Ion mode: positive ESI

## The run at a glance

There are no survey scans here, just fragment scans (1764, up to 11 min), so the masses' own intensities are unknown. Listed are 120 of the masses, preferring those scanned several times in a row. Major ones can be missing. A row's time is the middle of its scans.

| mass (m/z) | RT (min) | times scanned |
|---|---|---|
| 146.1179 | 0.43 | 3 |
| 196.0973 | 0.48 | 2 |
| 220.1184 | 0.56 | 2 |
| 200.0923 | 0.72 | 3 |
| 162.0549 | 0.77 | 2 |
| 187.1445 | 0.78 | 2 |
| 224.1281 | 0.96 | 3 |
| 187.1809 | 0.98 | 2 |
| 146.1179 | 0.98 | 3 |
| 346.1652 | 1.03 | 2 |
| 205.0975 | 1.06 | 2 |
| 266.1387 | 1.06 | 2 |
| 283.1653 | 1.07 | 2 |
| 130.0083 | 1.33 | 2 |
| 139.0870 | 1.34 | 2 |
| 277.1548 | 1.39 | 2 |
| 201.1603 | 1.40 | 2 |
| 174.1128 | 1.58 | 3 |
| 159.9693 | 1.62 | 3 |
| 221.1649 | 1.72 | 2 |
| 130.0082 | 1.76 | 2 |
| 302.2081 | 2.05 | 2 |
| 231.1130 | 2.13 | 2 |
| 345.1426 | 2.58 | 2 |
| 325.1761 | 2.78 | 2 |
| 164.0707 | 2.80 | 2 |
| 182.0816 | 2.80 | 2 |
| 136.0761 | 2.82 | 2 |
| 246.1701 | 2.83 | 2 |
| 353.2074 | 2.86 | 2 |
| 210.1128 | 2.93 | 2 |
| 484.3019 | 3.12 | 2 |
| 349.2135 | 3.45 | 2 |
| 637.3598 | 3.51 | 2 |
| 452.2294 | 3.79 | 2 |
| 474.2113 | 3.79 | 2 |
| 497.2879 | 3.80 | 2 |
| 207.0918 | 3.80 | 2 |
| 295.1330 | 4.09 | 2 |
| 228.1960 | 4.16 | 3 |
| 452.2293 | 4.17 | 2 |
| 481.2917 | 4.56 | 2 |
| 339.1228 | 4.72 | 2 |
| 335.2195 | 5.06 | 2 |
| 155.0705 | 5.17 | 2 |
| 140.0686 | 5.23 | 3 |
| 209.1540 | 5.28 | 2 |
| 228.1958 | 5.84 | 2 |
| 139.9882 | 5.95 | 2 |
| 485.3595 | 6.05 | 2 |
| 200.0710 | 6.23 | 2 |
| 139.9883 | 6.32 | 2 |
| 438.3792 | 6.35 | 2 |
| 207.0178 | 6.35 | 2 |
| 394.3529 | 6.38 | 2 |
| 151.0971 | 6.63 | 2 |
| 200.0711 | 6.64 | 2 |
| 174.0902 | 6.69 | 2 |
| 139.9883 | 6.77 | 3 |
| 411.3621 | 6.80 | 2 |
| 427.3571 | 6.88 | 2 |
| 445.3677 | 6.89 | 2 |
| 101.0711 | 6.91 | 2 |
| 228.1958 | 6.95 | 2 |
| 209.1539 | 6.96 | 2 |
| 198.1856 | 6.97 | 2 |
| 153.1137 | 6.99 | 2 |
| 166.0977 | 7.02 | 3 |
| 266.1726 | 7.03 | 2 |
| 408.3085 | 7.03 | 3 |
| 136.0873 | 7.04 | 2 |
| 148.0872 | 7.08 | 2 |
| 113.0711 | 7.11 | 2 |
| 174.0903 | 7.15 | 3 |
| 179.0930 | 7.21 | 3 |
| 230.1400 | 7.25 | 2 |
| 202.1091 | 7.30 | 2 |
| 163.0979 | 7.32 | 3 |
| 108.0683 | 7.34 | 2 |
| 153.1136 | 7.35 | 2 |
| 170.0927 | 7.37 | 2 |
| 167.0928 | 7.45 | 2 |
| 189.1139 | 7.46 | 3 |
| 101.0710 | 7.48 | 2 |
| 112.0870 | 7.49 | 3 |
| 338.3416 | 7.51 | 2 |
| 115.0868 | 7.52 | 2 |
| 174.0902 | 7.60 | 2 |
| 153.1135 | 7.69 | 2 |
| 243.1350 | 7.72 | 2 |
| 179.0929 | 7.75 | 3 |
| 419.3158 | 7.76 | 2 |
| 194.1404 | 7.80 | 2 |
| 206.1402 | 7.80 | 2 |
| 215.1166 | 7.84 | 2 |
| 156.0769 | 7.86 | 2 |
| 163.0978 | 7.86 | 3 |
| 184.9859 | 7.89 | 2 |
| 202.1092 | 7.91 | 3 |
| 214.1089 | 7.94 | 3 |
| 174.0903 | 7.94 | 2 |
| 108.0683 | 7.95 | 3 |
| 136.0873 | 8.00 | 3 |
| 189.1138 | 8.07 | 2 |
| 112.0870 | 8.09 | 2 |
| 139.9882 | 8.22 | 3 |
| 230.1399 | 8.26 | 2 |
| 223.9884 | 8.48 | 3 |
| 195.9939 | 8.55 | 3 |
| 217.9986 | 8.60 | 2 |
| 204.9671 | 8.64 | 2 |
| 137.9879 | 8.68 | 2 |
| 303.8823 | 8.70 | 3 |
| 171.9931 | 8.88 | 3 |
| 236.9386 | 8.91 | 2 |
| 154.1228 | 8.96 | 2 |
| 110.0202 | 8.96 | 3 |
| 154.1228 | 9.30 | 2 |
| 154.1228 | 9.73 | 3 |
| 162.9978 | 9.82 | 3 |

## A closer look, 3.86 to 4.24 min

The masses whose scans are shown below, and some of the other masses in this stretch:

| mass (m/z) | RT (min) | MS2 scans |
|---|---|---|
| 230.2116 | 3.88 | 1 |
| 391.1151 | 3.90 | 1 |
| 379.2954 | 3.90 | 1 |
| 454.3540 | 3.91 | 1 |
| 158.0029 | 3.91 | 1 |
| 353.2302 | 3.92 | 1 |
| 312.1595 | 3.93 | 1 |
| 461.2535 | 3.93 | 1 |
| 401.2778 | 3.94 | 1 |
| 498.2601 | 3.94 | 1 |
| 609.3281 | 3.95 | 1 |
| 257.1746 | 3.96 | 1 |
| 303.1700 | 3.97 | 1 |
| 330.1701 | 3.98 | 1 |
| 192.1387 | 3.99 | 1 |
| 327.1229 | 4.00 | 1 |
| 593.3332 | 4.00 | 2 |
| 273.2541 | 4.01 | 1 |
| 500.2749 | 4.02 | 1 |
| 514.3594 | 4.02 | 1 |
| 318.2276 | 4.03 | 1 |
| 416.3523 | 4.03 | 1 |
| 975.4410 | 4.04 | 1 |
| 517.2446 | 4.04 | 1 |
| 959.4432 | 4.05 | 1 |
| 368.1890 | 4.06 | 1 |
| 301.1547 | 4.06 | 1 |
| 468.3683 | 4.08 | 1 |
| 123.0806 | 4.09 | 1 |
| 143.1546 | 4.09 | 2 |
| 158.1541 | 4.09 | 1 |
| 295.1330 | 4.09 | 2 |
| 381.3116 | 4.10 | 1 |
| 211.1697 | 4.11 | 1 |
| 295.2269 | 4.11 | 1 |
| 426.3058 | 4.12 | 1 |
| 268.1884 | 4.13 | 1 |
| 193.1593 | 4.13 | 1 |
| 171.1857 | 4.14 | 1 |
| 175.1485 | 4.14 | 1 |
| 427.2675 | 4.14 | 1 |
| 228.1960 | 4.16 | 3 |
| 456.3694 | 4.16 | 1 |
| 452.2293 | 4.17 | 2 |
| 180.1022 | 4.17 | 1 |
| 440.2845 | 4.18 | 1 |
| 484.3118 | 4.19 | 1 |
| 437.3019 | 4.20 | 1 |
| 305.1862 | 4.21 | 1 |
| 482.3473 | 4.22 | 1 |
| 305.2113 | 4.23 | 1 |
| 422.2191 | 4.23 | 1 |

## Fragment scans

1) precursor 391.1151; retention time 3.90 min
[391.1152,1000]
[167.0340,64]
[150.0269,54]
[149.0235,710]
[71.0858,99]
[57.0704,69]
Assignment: Ion C21H20NaO6+, likely [M+Na]+ of C21H20O6; structure open. (p = 0.91).
Peak formulas, by exact mass: 391.1152 = C21H20NaO6+ precursor; 167.0340 = C8H7O4+; 149.0235 = C8H5O3+; 71.0858 = C5H11+; 57.0704 = C4H9+
Structure candidates for C21H20O6 [M+Na]+, most likely first: curcumin, COc1cc(C=CC(=O)CC(=O)C=Cc2ccc(O)c(OC)c2)ccc1O 18%; something else 82%

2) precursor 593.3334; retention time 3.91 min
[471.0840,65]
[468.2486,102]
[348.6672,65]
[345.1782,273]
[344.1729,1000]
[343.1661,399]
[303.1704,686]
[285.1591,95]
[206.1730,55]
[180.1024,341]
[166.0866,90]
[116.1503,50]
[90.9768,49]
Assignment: Ion formula probably C33H45N4O6+. Another ion of the same compound would help confirm this. (p = 0.72).
Peak formulas, by exact mass: 468.2486 = C26H34N3O5+; 344.1729 = C19H24N2O4+•; 343.1661 = C19H23N2O4+; 303.1704 = C17H23N2O3+; 285.1591 = C17H21N2O2+; 180.1024 = C10H14NO2+; 166.0866 = C9H12NO2+

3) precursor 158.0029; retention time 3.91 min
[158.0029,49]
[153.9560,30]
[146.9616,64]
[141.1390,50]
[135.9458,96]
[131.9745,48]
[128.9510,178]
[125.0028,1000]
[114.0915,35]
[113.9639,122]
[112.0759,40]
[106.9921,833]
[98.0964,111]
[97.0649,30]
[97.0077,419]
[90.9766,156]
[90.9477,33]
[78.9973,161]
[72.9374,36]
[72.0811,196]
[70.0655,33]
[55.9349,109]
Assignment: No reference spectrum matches. No confident formula.

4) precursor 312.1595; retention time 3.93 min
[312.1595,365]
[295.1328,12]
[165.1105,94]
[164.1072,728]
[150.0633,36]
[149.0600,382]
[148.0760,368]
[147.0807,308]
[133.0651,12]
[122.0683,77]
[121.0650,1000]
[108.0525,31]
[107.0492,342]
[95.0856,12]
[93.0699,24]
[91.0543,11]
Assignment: The ion is C19H22NO3+. (p = 0.99).
Peak formulas, by exact mass: 312.1595 = C19H22NO3+ precursor; 164.1072 = C10H14NO+; 149.0600 = C9H9O2+; 148.0760 = C9H10NO+; 147.0807 = C10H11O+; 121.0650 = C8H9O+; 107.0492 = C7H7O+

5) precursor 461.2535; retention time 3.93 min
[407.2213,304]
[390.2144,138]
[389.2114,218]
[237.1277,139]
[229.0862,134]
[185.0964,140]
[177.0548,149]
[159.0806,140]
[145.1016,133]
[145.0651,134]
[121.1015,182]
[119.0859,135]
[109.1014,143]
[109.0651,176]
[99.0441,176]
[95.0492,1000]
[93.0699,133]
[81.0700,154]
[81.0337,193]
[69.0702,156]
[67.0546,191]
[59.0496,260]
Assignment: The ion is C26H37O7+. (p = 0.99).
Peak formulas, by exact mass: 407.2213 = C26H31O4+ (3 H2O lost); 389.2114 = C26H29O3+; 237.1277 = C17H17O+; 229.0862 = C14H13O3+; 185.0964 = C13H13O+; 177.0548 = C10H9O3+; 159.0806 = C11H11O+; 145.1016 = C11H13+; 145.0651 = C10H9O+; 121.1015 = C9H13+; 119.0859 = C9H11+; 109.1014 = C8H13+; 109.0651 = C7H9O+; 99.0441 = C5H7O2+; 95.0492 = C6H7O+; 93.0699 = C7H9+; 81.0700 = C6H9+; 81.0337 = C5H5O+; 69.0702 = C5H9+; 67.0546 = C5H7+; 59.0496 = C3H7O+

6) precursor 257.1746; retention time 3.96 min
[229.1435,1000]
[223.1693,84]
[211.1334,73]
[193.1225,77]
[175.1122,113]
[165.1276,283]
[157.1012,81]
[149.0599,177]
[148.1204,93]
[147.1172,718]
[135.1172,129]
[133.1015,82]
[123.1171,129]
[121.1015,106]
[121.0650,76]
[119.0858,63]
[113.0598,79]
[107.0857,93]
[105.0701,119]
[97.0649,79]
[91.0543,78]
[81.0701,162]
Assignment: Ion C14H25O4+, likely [M+H]+ of C14H24O4; structure open. (p = 0.94).
Peak formulas, by exact mass: 229.1435 = C12H21O4+ (C2H4 lost); 211.1334 = C12H19O3+ (C2H6O lost); 193.1225 = C12H17O2+; 175.1122 = C12H15O+; 165.1276 = C11H17O+ (C3H8O3 lost); 157.1012 = C12H13+; 147.1172 = C11H15+; 135.1172 = C10H15+; 133.1015 = C10H13+; 123.1171 = C9H15+; 121.1015 = C9H13+; 121.0650 = C8H9O+; 119.0858 = C9H11+; 113.0598 = C6H9O2+; 107.0857 = C8H11+; 105.0701 = C8H9+; 97.0649 = C6H9O+; 91.0543 = C7H7+; 81.0701 = C6H9+

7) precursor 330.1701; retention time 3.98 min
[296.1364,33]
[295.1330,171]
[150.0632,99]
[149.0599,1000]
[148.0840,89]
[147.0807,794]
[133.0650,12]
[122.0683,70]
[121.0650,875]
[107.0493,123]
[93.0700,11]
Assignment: Ion C19H24NO4+, likely [M+NH4]+ of C19H20O4; structure open. (p = 0.99).
Peak formulas, by exact mass: 295.1330 = C19H19O3+ (H2O + NH3 lost); 149.0599 = C9H9O2+; 147.0807 = C10H11O+; 121.0650 = C8H9O+; 107.0493 = C7H7O+
Structure candidates for C19H20O4 [M+NH4]+, most likely first: O=C(CCc1cccc(O)c1)CC(=O)CCc1cccc(O)c1 (in silico) 21%; something else 79%

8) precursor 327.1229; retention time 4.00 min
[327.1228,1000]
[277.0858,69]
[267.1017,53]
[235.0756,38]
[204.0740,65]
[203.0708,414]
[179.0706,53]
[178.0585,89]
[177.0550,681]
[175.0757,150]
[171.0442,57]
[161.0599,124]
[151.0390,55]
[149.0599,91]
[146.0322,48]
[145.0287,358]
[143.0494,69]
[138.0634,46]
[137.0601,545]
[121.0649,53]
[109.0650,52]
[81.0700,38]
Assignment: The ion is C19H19O5+. (p = 1.00). Class: Cinnamic acids and derivatives.
Peak formulas, by exact mass: 327.1228 = C19H19O5+ precursor; 277.0858 = C18H13O3+; 267.1017 = C17H15O3+ (C2H4O2 lost); 235.0756 = C16H11O2+ (C3H8O3 lost); 203.0708 = C12H11O3+; 179.0706 = C10H11O3+; 177.0550 = C10H9O3+; 175.0757 = C11H11O2+; 171.0442 = C11H7O2+; 161.0599 = C10H9O2+; 151.0390 = C8H7O3+; 149.0599 = C9H9O2+; 145.0287 = C9H5O2+; 143.0494 = C10H7O+; 137.0601 = C8H9O2+; 121.0649 = C8H9O+; 109.0650 = C7H9O+; 81.0700 = C6H9+

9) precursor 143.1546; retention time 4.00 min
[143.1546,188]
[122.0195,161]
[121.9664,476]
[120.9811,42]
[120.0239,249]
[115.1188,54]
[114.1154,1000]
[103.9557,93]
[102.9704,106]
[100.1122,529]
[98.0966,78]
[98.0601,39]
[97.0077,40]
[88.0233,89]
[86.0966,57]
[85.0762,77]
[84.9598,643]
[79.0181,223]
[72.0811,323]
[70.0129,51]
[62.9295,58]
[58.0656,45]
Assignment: Ion C8H19N2+, likely [M+H]+ of C8H18N2; structure open.

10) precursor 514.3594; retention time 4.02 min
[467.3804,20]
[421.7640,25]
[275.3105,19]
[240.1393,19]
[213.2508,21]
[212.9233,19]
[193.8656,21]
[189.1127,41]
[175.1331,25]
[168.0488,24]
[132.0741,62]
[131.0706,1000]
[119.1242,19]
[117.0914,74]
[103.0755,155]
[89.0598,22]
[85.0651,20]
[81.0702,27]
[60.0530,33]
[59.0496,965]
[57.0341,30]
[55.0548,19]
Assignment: Ion C24H52NO10+, likely [M+NH4]+ of C24H48O10; structure open. (p = 0.97).
Peak formulas, by exact mass: 189.1127 = C9H17O4+; 131.0706 = C6H11O3+; 117.0914 = C6H13O2+; 103.0755 = C5H11O2+; 59.0496 = C3H7O+
Structure candidates for C24H48O10 [M+NH4]+, most likely first: CC(O)COC(C)COC(C)COC(C)COC(C)COC(C)COC(C)COC(C)C(=O)O (in silico) 16%; CC(O)COC(C)COC(C)COC(C)C(=O)OC(C)COC(C)COC(C)COC(C)CO 8%; CC(O)COC(C)COC(C)COC(C)COC(C)COC(C)COC(C)COCCC(=O)O 4%; something else 72%

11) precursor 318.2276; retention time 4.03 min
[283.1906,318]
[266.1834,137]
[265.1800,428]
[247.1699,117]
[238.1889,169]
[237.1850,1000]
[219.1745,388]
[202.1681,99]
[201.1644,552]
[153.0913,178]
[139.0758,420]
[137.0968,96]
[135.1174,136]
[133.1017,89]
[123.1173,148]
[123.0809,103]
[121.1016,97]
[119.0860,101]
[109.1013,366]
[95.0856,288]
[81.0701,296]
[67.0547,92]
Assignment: The ion is C16H32NO5+. (p = 1.00).
Peak formulas, by exact mass: 283.1906 = C16H27O4+ (H2O + NH3 lost); 265.1800 = C16H25O3+ (2 H2O + NH3 lost); 247.1699 = C16H23O2+; 237.1850 = C15H25O2+; 219.1745 = C15H23O+; 201.1644 = C15H21+; 153.0913 = C9H13O2+; 139.0758 = C8H11O2+; 137.0968 = C9H13O+; 135.1174 = C10H15+; 133.1017 = C10H13+; 123.1173 = C9H15+; 123.0809 = C8H11O+; 121.1016 = C9H13+; 119.0860 = C9H11+; 109.1013 = C8H13+; 95.0856 = C7H11+; 81.0701 = C6H9+; 67.0547 = C5H7+

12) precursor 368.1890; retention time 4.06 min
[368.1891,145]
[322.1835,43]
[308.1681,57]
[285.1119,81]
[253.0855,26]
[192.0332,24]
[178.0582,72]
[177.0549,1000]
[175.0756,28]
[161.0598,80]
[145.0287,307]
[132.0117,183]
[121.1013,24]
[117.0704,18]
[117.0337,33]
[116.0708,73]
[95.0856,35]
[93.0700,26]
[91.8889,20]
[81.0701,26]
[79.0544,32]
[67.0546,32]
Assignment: Ion C19H30NO4S+, likely [M+H]+ of C19H29NO4S; structure open. (p = 0.89).
Peak formulas, by exact mass: 368.1891 = C19H30NO4S+ precursor; 322.1835 = C18H28NO2S+ (CH2O2 lost); 308.1681 = C17H26NO2S+ (C2H4O2 lost); 177.0549 = C10H9O3+; 161.0598 = C10H9O2+; 145.0287 = C9H5O2+; 132.0117 = C4H6NO2S+; 116.0708 = C5H10NO2+

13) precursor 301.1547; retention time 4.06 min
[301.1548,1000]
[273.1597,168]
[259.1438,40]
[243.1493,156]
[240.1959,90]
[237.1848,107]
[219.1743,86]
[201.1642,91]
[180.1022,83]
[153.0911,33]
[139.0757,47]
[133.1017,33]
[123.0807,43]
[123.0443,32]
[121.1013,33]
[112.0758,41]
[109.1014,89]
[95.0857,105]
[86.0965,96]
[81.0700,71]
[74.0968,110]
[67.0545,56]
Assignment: Ion formula probably C17H21N2O3+. (p = 0.53).
Peak formulas, by exact mass: 301.1548 = C17H21N2O3+ precursor; 273.1597 = C16H21N2O2+ (CO lost); 259.1438 = C15H19N2O2+ (C2H2O lost); 243.1493 = C15H19N2O+ (C2H2O2 lost); 201.1642 = C15H21+ (C2N2O3 lost); 180.1022 = C10H14NO2+; 153.0911 = C9H13O2+; 139.0757 = C8H11O2+; 133.1017 = C10H13+; 123.0807 = C8H11O+; 123.0443 = C7H7O2+; 121.1013 = C9H13+; 112.0758 = C6H10NO+; 109.1014 = C8H13+; 95.0857 = C7H11+; 86.0965 = C5H12N+; 81.0700 = C6H9+; 74.0968 = C4H12N+; 67.0545 = C5H7+

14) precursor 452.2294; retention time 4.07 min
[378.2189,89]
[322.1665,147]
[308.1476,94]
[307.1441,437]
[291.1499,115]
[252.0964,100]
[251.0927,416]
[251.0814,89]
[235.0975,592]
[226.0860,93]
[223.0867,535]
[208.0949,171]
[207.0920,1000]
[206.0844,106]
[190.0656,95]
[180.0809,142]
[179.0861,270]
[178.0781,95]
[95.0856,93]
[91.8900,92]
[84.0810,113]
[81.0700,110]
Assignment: Likely Valeryl-4-hydroxyvalsartan, CC(O)CCC(=O)N(Cc1ccc(-c2ccccc2-c2nn[nH]n2)cc1)C(C(=O)O)C(C)C (C24H29N5O4, [M+H]+). (p = 0.79). Class: Carboxylic acids and derivatives.
Peak formulas, by exact mass: 378.2189 = C23H28N3O2+ (CH2N2O2 lost); 322.1665 = C18H20N5O+; 307.1441 = C19H19N2O2+; 291.1499 = C19H19N2O+; 251.0927 = C14H11N4O+; 251.0814 = C15H11N2O2+; 226.0860 = C14H12NO2+; 223.0867 = C14H11N2O+; 207.0920 = C14H11N2+; 206.0844 = C14H10N2+•; 190.0656 = C14H8N+; 180.0809 = C13H10N+; 179.0861 = C14H11+; 95.0856 = C7H11+; 84.0810 = C5H10N+; 81.0700 = C6H9+
Structure candidates for C24H29N5O4 [M+H]+, most likely first: Valeryl-4-hydroxyvalsartan, CC(O)CCC(=O)N(Cc1ccc(-c2ccccc2-c2nn[nH]n2)cc1)C(C(=O)O)C(C)C 79%; CCCCC(=O)N(Cc1ccc(-c2ccccc2-c2nnn(O)n2)cc1)C(C(=O)O)C(C)C 7%; something else 14%

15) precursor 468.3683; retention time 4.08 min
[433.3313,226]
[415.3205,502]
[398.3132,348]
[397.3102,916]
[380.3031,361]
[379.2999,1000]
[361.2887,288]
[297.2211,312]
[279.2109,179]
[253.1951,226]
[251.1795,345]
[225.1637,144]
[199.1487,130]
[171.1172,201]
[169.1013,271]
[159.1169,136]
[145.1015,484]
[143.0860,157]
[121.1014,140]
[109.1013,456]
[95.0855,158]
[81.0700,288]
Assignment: Ion C27H50NO5+, likely [M+NH4]+ of C27H46O5; structure open. (p = 0.95). Class: Steroids and steroid derivatives.
Peak formulas, by exact mass: 433.3313 = C27H45O4+ (H2O + NH3 lost); 415.3205 = C27H43O3+ (2 H2O + NH3 lost); 397.3102 = C27H41O2+; 379.2999 = C27H39O+; 253.1951 = C19H25+; 251.1795 = C19H23+; 225.1637 = C17H21+; 199.1487 = C15H19+; 171.1172 = C13H15+; 169.1013 = C13H13+; 159.1169 = C12H15+; 145.1015 = C11H13+; 143.0860 = C11H11+; 121.1014 = C9H13+; 109.1013 = C8H13+; 95.0855 = C7H11+; 81.0700 = C6H9+

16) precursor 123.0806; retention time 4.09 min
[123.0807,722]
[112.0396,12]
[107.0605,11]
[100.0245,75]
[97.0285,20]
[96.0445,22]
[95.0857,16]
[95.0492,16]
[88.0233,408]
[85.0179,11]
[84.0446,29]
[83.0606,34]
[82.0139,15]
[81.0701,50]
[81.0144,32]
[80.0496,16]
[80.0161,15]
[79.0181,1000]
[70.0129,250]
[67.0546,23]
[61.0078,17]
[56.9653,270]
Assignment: Ion C8H11O+, likely [M+H]+ of C8H10O; structure open. (p = 0.99).
Peak formulas, by exact mass: 123.0807 = C8H11O+ precursor; 81.0701 = C6H9+ (C2H2O lost); 79.0181 = C5H3O+ (C3H8 lost)

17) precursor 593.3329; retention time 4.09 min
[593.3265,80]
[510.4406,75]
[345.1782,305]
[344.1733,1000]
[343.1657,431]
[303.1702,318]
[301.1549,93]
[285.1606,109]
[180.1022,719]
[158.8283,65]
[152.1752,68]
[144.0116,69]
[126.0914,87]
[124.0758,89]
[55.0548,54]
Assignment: Tentatively Urobilinogen, CCC1=C(C)C(Cc2[nH]c(Cc3[nH]c(CC4NC(=O)C(C)=C4CC)c(C)c3CCC(=O)O)c(CCC(=O)O)c2C)NC1=O (C33H44N4O6, [M+H]+). (p = 0.58). Class: Tetrapyrroles and derivatives.
Peak formulas, by exact mass: 344.1733 = C19H24N2O4+•; 343.1657 = C19H23N2O4+; 303.1702 = C17H23N2O3+; 301.1549 = C17H21N2O3+; 285.1606 = C17H21N2O2+; 180.1022 = C10H14NO2+; 126.0914 = C7H12NO+; 124.0758 = C7H10NO+; 55.0548 = C4H7+
Structure candidates for C33H44N4O6 [M+H]+, most likely first: Urobilinogen, CCC1=C(C)C(Cc2[nH]c(Cc3[nH]c(CC4NC(=O)C(C)=C4CC)c(C)c3CCC(=O)O)c(CCC(=O)O)c2C)NC1=O 58%; CCC=C(C)C(Cc1[nH]c(C=C2N=C(CC3NC(=O)C(C)=C3CC)C(C)=C2CCC(=O)O)c(CCC(=O)O)c1C)NC=O 5%; something else 37%

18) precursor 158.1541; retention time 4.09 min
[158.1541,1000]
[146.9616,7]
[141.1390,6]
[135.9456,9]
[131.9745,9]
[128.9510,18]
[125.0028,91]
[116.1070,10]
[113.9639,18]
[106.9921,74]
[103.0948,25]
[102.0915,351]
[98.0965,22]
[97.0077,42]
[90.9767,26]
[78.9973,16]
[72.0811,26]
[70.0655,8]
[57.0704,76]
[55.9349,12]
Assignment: The ion is C9H20NO+. (p = 1.00).
Peak formulas, by exact mass: 158.1541 = C9H20NO+ precursor; 102.0915 = C5H12NO+ (C4H8 lost); 98.0965 = C6H12N+ (C3H8O lost); 72.0811 = C4H10N+ (C5H10O lost); 57.0704 = C4H9+

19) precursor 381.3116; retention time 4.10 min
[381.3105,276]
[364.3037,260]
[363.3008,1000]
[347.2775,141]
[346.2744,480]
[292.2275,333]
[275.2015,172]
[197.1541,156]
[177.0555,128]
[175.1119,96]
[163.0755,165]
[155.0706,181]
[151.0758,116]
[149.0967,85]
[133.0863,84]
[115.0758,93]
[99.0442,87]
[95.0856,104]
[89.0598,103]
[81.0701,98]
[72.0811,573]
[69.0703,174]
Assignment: Ion C22H41N2O3+, likely [M+H]+ of C22H40N2O3; structure open. (p = 0.90).
Peak formulas, by exact mass: 381.3105 = C22H41N2O3+ precursor; 363.3008 = C22H39N2O2+ (H2O lost); 346.2744 = C22H36NO2+ (H2O + NH3 lost); 292.2275 = C18H30NO2+ (C4H11NO lost); 197.1541 = C12H21O2+; 177.0555 = C10H9O3+; 175.1119 = C12H15O+; 163.0755 = C10H11O2+; 155.0706 = C8H11O3+; 151.0758 = C9H11O2+; 149.0967 = C10H13O+; 115.0758 = C6H11O2+; 99.0442 = C5H7O2+; 95.0856 = C7H11+; 81.0701 = C6H9+; 72.0811 = C4H10N+; 69.0703 = C5H9+

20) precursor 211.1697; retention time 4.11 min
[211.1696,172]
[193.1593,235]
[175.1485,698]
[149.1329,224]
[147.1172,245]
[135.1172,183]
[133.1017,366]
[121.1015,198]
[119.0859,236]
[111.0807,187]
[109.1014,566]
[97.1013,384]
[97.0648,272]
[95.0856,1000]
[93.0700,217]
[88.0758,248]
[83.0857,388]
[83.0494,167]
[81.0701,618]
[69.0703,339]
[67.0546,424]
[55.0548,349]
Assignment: Likely the lipid FA 13:1;O (C13H24O3, [M+H-H2O]+). (p = 0.73).
Peak formulas, by exact mass: 211.1696 = C13H23O2+ precursor; 193.1593 = C13H21O+ (H2O lost); 175.1485 = C13H19+ (2 H2O lost); 149.1329 = C11H17+ (C2H6O2 lost); 147.1172 = C11H15+; 135.1172 = C10H15+ (C3H8O2 lost); 133.1017 = C10H13+; 121.1015 = C9H13+ (C4H10O2 lost); 111.0807 = C7H11O+; 109.1014 = C8H13+; 97.1013 = C7H13+; 97.0648 = C6H9O+; 95.0856 = C7H11+; 93.0700 = C7H9+; 83.0857 = C6H11+; 83.0494 = C5H7O+; 81.0701 = C6H9+; 69.0703 = C5H9+; 67.0546 = C5H7+; 55.0548 = C4H7+

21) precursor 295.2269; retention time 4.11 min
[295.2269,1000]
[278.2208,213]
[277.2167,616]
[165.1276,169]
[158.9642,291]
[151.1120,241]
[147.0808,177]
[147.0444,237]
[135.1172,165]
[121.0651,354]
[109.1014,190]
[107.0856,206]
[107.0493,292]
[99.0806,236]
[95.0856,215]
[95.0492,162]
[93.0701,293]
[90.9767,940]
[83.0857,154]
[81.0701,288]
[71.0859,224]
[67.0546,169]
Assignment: Ion C18H31O3+, likely [M+H]+ of C18H30O3; structure open. (p = 0.74).
Peak formulas, by exact mass: 295.2269 = C18H31O3+ precursor; 277.2167 = C18H29O2+ (H2O lost); 165.1276 = C11H17O+; 151.1120 = C10H15O+; 147.0808 = C10H11O+; 135.1172 = C10H15+; 121.0651 = C8H9O+; 109.1014 = C8H13+; 107.0856 = C8H11+; 107.0493 = C7H7O+; 99.0806 = C6H11O+; 95.0856 = C7H11+; 95.0492 = C6H7O+; 93.0701 = C7H9+; 83.0857 = C6H11+; 81.0701 = C6H9+; 71.0859 = C5H11+; 67.0546 = C5H7+

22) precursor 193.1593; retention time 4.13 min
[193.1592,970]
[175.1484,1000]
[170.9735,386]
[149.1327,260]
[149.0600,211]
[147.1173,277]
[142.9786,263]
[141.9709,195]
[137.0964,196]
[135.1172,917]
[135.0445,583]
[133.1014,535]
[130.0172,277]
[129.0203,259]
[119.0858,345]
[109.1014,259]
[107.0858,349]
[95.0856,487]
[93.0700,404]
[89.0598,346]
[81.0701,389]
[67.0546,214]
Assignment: Elutes with scan 20, and together they fit one molecule, C13H24O3, as [M+H-H2O]+ there and [M+H-2H2O]+ here. That would make the ion C13H21O+.
Peak formulas, by exact mass: 193.1592 = C13H21O+ precursor; 175.1484 = C13H19+ (H2O lost); 149.1327 = C11H17+ (C2H4O lost); 147.1173 = C11H15+ (C2H6O lost); 137.0964 = C9H13O+ (C4H8 lost); 135.1172 = C10H15+ (C3H6O lost); 133.1014 = C10H13+ (C3H8O lost); 119.0858 = C9H11+ (C4H10O lost); 109.1014 = C8H13+ (C5H8O lost); 107.0858 = C8H11+ (C5H10O lost); 95.0856 = C7H11+ (C6H10O lost); 93.0700 = C7H9+; 81.0701 = C6H9+; 67.0546 = C5H7+

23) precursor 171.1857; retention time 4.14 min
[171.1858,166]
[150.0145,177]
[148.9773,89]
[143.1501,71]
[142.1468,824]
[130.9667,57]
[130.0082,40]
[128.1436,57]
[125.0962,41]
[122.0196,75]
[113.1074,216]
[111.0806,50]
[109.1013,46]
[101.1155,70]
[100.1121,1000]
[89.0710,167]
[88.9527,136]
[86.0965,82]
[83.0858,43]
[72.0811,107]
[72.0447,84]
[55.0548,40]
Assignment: Ion C10H23N2+, likely [M+H]+ of C10H22N2; structure open. (p = 0.87).
Peak formulas, by exact mass: 171.1858 = C10H23N2+ precursor; 128.1436 = C8H18N+ (C2H5N lost); 113.1074 = C6H13N2+ (C4H10 lost); 100.1121 = C6H14N+ (C4H9N lost); 86.0965 = C5H12N+ (C5H11N lost); 83.0858 = C6H11+ (C4H12N2 lost); 72.0811 = C4H10N+ (C6H13N lost); 55.0548 = C4H7+
Structure candidates for C10H22N2 [M+H]+, most likely first: N,N,N',N'-tetraethylethene-1,2-diamine, CCN(C=CN(CC)CC)CC 15%; something else 85%

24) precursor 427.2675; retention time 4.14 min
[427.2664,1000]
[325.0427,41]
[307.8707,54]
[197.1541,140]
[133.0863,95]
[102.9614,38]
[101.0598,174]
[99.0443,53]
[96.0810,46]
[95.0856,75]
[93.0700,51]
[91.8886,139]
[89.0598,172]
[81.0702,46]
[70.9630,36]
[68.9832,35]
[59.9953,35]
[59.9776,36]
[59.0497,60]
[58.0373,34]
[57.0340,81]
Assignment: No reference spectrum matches. No confident formula. Small ions: 133.0863 C6H13O3+, 101.0598 C5H9O2+, 99.0443 C5H7O2+, 96.0810 C6H10N+, 95.0856 C7H11+, 93.0700 C7H9+, 89.0598 C4H9O2+, 81.0702 C6H9+, 59.0497 C3H7O+, 57.0340 C3H5O+. Possible markers: 133.0863 (polyethylene glycol unit), 89.0598 (polyethylene glycol unit).

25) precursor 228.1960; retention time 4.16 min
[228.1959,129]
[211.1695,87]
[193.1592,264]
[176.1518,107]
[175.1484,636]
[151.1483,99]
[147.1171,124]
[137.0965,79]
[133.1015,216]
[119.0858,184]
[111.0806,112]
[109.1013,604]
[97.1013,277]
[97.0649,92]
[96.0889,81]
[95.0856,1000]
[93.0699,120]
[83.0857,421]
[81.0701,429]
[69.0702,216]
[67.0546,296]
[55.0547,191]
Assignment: The ion is C13H26NO2+. (p = 1.00). Class: Fatty Acyls.
Peak formulas, by exact mass: 228.1959 = C13H26NO2+ precursor; 211.1695 = C13H23O2+ (NH3 lost); 193.1592 = C13H21O+ (H2O + NH3 lost); 175.1484 = C13H19+ (2 H2O + NH3 lost); 151.1483 = C11H19+ (C2H7NO2 lost); 147.1171 = C11H15+; 133.1015 = C10H13+; 119.0858 = C9H11+; 111.0806 = C7H11O+; 109.1013 = C8H13+; 97.1013 = C7H13+; 97.0649 = C6H9O+; 95.0856 = C7H11+; 93.0699 = C7H9+; 83.0857 = C6H11+; 81.0701 = C6H9+; 69.0702 = C5H9+; 67.0546 = C5H7+; 55.0547 = C4H7+

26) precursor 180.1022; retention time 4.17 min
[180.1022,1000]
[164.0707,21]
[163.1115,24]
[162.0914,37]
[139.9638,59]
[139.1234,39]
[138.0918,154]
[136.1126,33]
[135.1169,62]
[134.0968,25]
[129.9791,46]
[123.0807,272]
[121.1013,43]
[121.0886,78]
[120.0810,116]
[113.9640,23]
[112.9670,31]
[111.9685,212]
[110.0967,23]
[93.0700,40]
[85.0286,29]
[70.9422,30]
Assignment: The ion is C10H14NO2+. (p = 1.00).
Peak formulas, by exact mass: 180.1022 = C10H14NO2+ precursor; 164.0707 = C9H10NO2+ (CH4 lost); 162.0914 = C10H12NO+ (H2O lost); 138.0918 = C8H12NO+ (C2H2O lost); 136.1126 = C9H14N+ (CO2 lost); 134.0968 = C9H12N+ (CH2O2 lost); 123.0807 = C8H11O+ (C2H3NO lost); 121.1013 = C9H13+ (CHNO2 lost); 121.0886 = C8H11N+•; 120.0810 = C8H10N+ (C2H4O2 lost); 110.0967 = C7H12N+ (C3H2O2 lost); 93.0700 = C7H9+ (C3H5NO2 lost); 85.0286 = C4H5O2+ (C6H9N lost)

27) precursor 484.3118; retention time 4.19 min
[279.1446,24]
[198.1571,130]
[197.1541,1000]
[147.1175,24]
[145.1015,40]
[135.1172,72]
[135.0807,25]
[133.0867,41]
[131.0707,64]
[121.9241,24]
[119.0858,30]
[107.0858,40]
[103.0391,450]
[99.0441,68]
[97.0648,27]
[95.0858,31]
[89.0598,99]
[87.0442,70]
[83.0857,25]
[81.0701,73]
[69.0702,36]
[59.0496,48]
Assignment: Ion C22H46NO10+, likely [M+NH4]+ of C22H42O10; structure open. (p = 0.83).
Peak formulas, by exact mass: 197.1541 = C12H21O2+; 145.1015 = C11H13+; 135.1172 = C10H15+; 133.0867 = C6H13O3+; 131.0707 = C6H11O3+; 107.0858 = C8H11+; 103.0391 = C4H7O3+; 99.0441 = C5H7O2+; 89.0598 = C4H9O2+; 87.0442 = C4H7O2+; 81.0701 = C6H9+; 59.0496 = C3H7O+

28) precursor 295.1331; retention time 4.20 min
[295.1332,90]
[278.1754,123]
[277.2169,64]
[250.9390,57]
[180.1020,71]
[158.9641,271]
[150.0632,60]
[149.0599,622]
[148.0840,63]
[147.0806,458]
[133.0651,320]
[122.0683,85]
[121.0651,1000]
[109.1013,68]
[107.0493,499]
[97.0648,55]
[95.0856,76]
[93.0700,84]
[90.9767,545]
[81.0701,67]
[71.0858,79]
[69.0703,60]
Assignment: The ion is C19H19O3+. (p = 0.94).
Peak formulas, by exact mass: 295.1332 = C19H19O3+ precursor; 149.0599 = C9H9O2+; 147.0806 = C10H11O+; 133.0651 = C9H9O+; 121.0651 = C8H9O+; 109.1013 = C8H13+; 107.0493 = C7H7O+; 97.0648 = C6H9O+; 95.0856 = C7H11+; 93.0700 = C7H9+; 81.0701 = C6H9+; 71.0858 = C5H11+; 69.0703 = C5H9+

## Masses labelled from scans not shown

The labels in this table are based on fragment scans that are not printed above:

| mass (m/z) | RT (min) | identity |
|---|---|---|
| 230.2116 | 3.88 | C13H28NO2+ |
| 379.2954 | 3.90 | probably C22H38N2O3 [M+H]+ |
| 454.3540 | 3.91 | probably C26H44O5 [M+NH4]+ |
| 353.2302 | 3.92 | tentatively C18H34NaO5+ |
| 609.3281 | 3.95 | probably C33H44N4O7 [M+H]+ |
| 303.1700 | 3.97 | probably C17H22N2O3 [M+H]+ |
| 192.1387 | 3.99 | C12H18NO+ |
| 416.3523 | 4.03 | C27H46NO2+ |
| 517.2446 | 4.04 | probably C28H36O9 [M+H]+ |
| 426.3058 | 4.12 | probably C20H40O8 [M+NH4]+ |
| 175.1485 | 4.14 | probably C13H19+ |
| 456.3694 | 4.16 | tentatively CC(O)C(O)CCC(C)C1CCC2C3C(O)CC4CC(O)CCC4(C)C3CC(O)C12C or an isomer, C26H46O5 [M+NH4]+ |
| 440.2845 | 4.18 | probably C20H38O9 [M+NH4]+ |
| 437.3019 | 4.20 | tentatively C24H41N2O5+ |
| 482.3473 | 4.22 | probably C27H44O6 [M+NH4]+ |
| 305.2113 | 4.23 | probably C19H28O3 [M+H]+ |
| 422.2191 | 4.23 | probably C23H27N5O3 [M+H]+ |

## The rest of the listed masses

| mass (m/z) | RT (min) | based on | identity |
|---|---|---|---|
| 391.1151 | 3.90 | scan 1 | probably C21H20O6 [M+Na]+ |
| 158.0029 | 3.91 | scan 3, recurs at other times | not assigned (perhaps background, or a peak's tail) |
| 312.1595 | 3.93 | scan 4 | C19H22NO3+ |
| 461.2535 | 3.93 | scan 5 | C26H37O7+ |
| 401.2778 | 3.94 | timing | probably [M+Na]+ of the molecule that gives 379.2954 (C22H38N2O3) |
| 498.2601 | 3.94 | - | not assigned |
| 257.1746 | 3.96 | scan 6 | probably C14H24O4 [M+H]+ |
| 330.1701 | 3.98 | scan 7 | probably C19H20O4 [M+NH4]+ |
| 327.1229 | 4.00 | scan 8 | C19H19O5+ |
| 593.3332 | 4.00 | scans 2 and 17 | tentatively Urobilinogen, C33H44N4O6 [M+H]+ |
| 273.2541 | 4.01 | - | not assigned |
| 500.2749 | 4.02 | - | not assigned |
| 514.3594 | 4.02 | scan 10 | probably C24H48O10 [M+NH4]+ |
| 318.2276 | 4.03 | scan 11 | C16H32NO5+ |
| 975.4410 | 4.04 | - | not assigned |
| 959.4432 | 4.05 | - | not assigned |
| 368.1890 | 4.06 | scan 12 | probably C19H29NO4S [M+H]+ |
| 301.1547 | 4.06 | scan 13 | tentatively C17H21N2O3+ |
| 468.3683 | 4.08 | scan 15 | probably C27H46O5 [M+NH4]+ |
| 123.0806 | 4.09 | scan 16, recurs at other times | probably C8H10O [M+H]+ (perhaps background, or a peak's tail) |
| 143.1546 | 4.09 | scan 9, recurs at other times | probably C8H18N2 [M+H]+ (perhaps background, or a peak's tail) |
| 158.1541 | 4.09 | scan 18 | C9H20NO+ |
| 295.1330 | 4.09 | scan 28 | C19H19O3+ |
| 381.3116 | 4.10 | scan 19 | probably C22H40N2O3 [M+H]+ |
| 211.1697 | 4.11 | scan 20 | likely FA 13:1;O, C13H24O3 [M+H-H2O]+ |
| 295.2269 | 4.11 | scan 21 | probably C18H30O3 [M+H]+ |
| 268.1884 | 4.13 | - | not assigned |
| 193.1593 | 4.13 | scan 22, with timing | probably [M+H-2H2O]+ of the molecule that gives 211.1697 (likely FA 13:1;O) |
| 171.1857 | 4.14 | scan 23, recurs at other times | probably C10H22N2 [M+H]+ (perhaps background, or a peak's tail) |
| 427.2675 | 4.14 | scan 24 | not assigned |
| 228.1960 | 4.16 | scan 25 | C13H26NO2+ |
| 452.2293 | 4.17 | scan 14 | likely Valeryl-4-hydroxyvalsartan, C24H29N5O4 [M+H]+ |
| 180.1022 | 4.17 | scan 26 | C10H14NO2+ |
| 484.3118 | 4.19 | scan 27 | probably C22H42O10 [M+NH4]+ |
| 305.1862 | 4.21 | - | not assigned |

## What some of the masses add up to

- At 3.90 min, 2 masses probably come from one molecule, C22H38N2O3: 379.2954 [M+H]+ and 401.2778 [M+Na]+.
- At 4.11 min, 2 masses probably come from one molecule, likely FA 13:1;O (C13H24O3): 211.1697 [M+H-H2O]+ and 193.1593 [M+H-2H2O]+.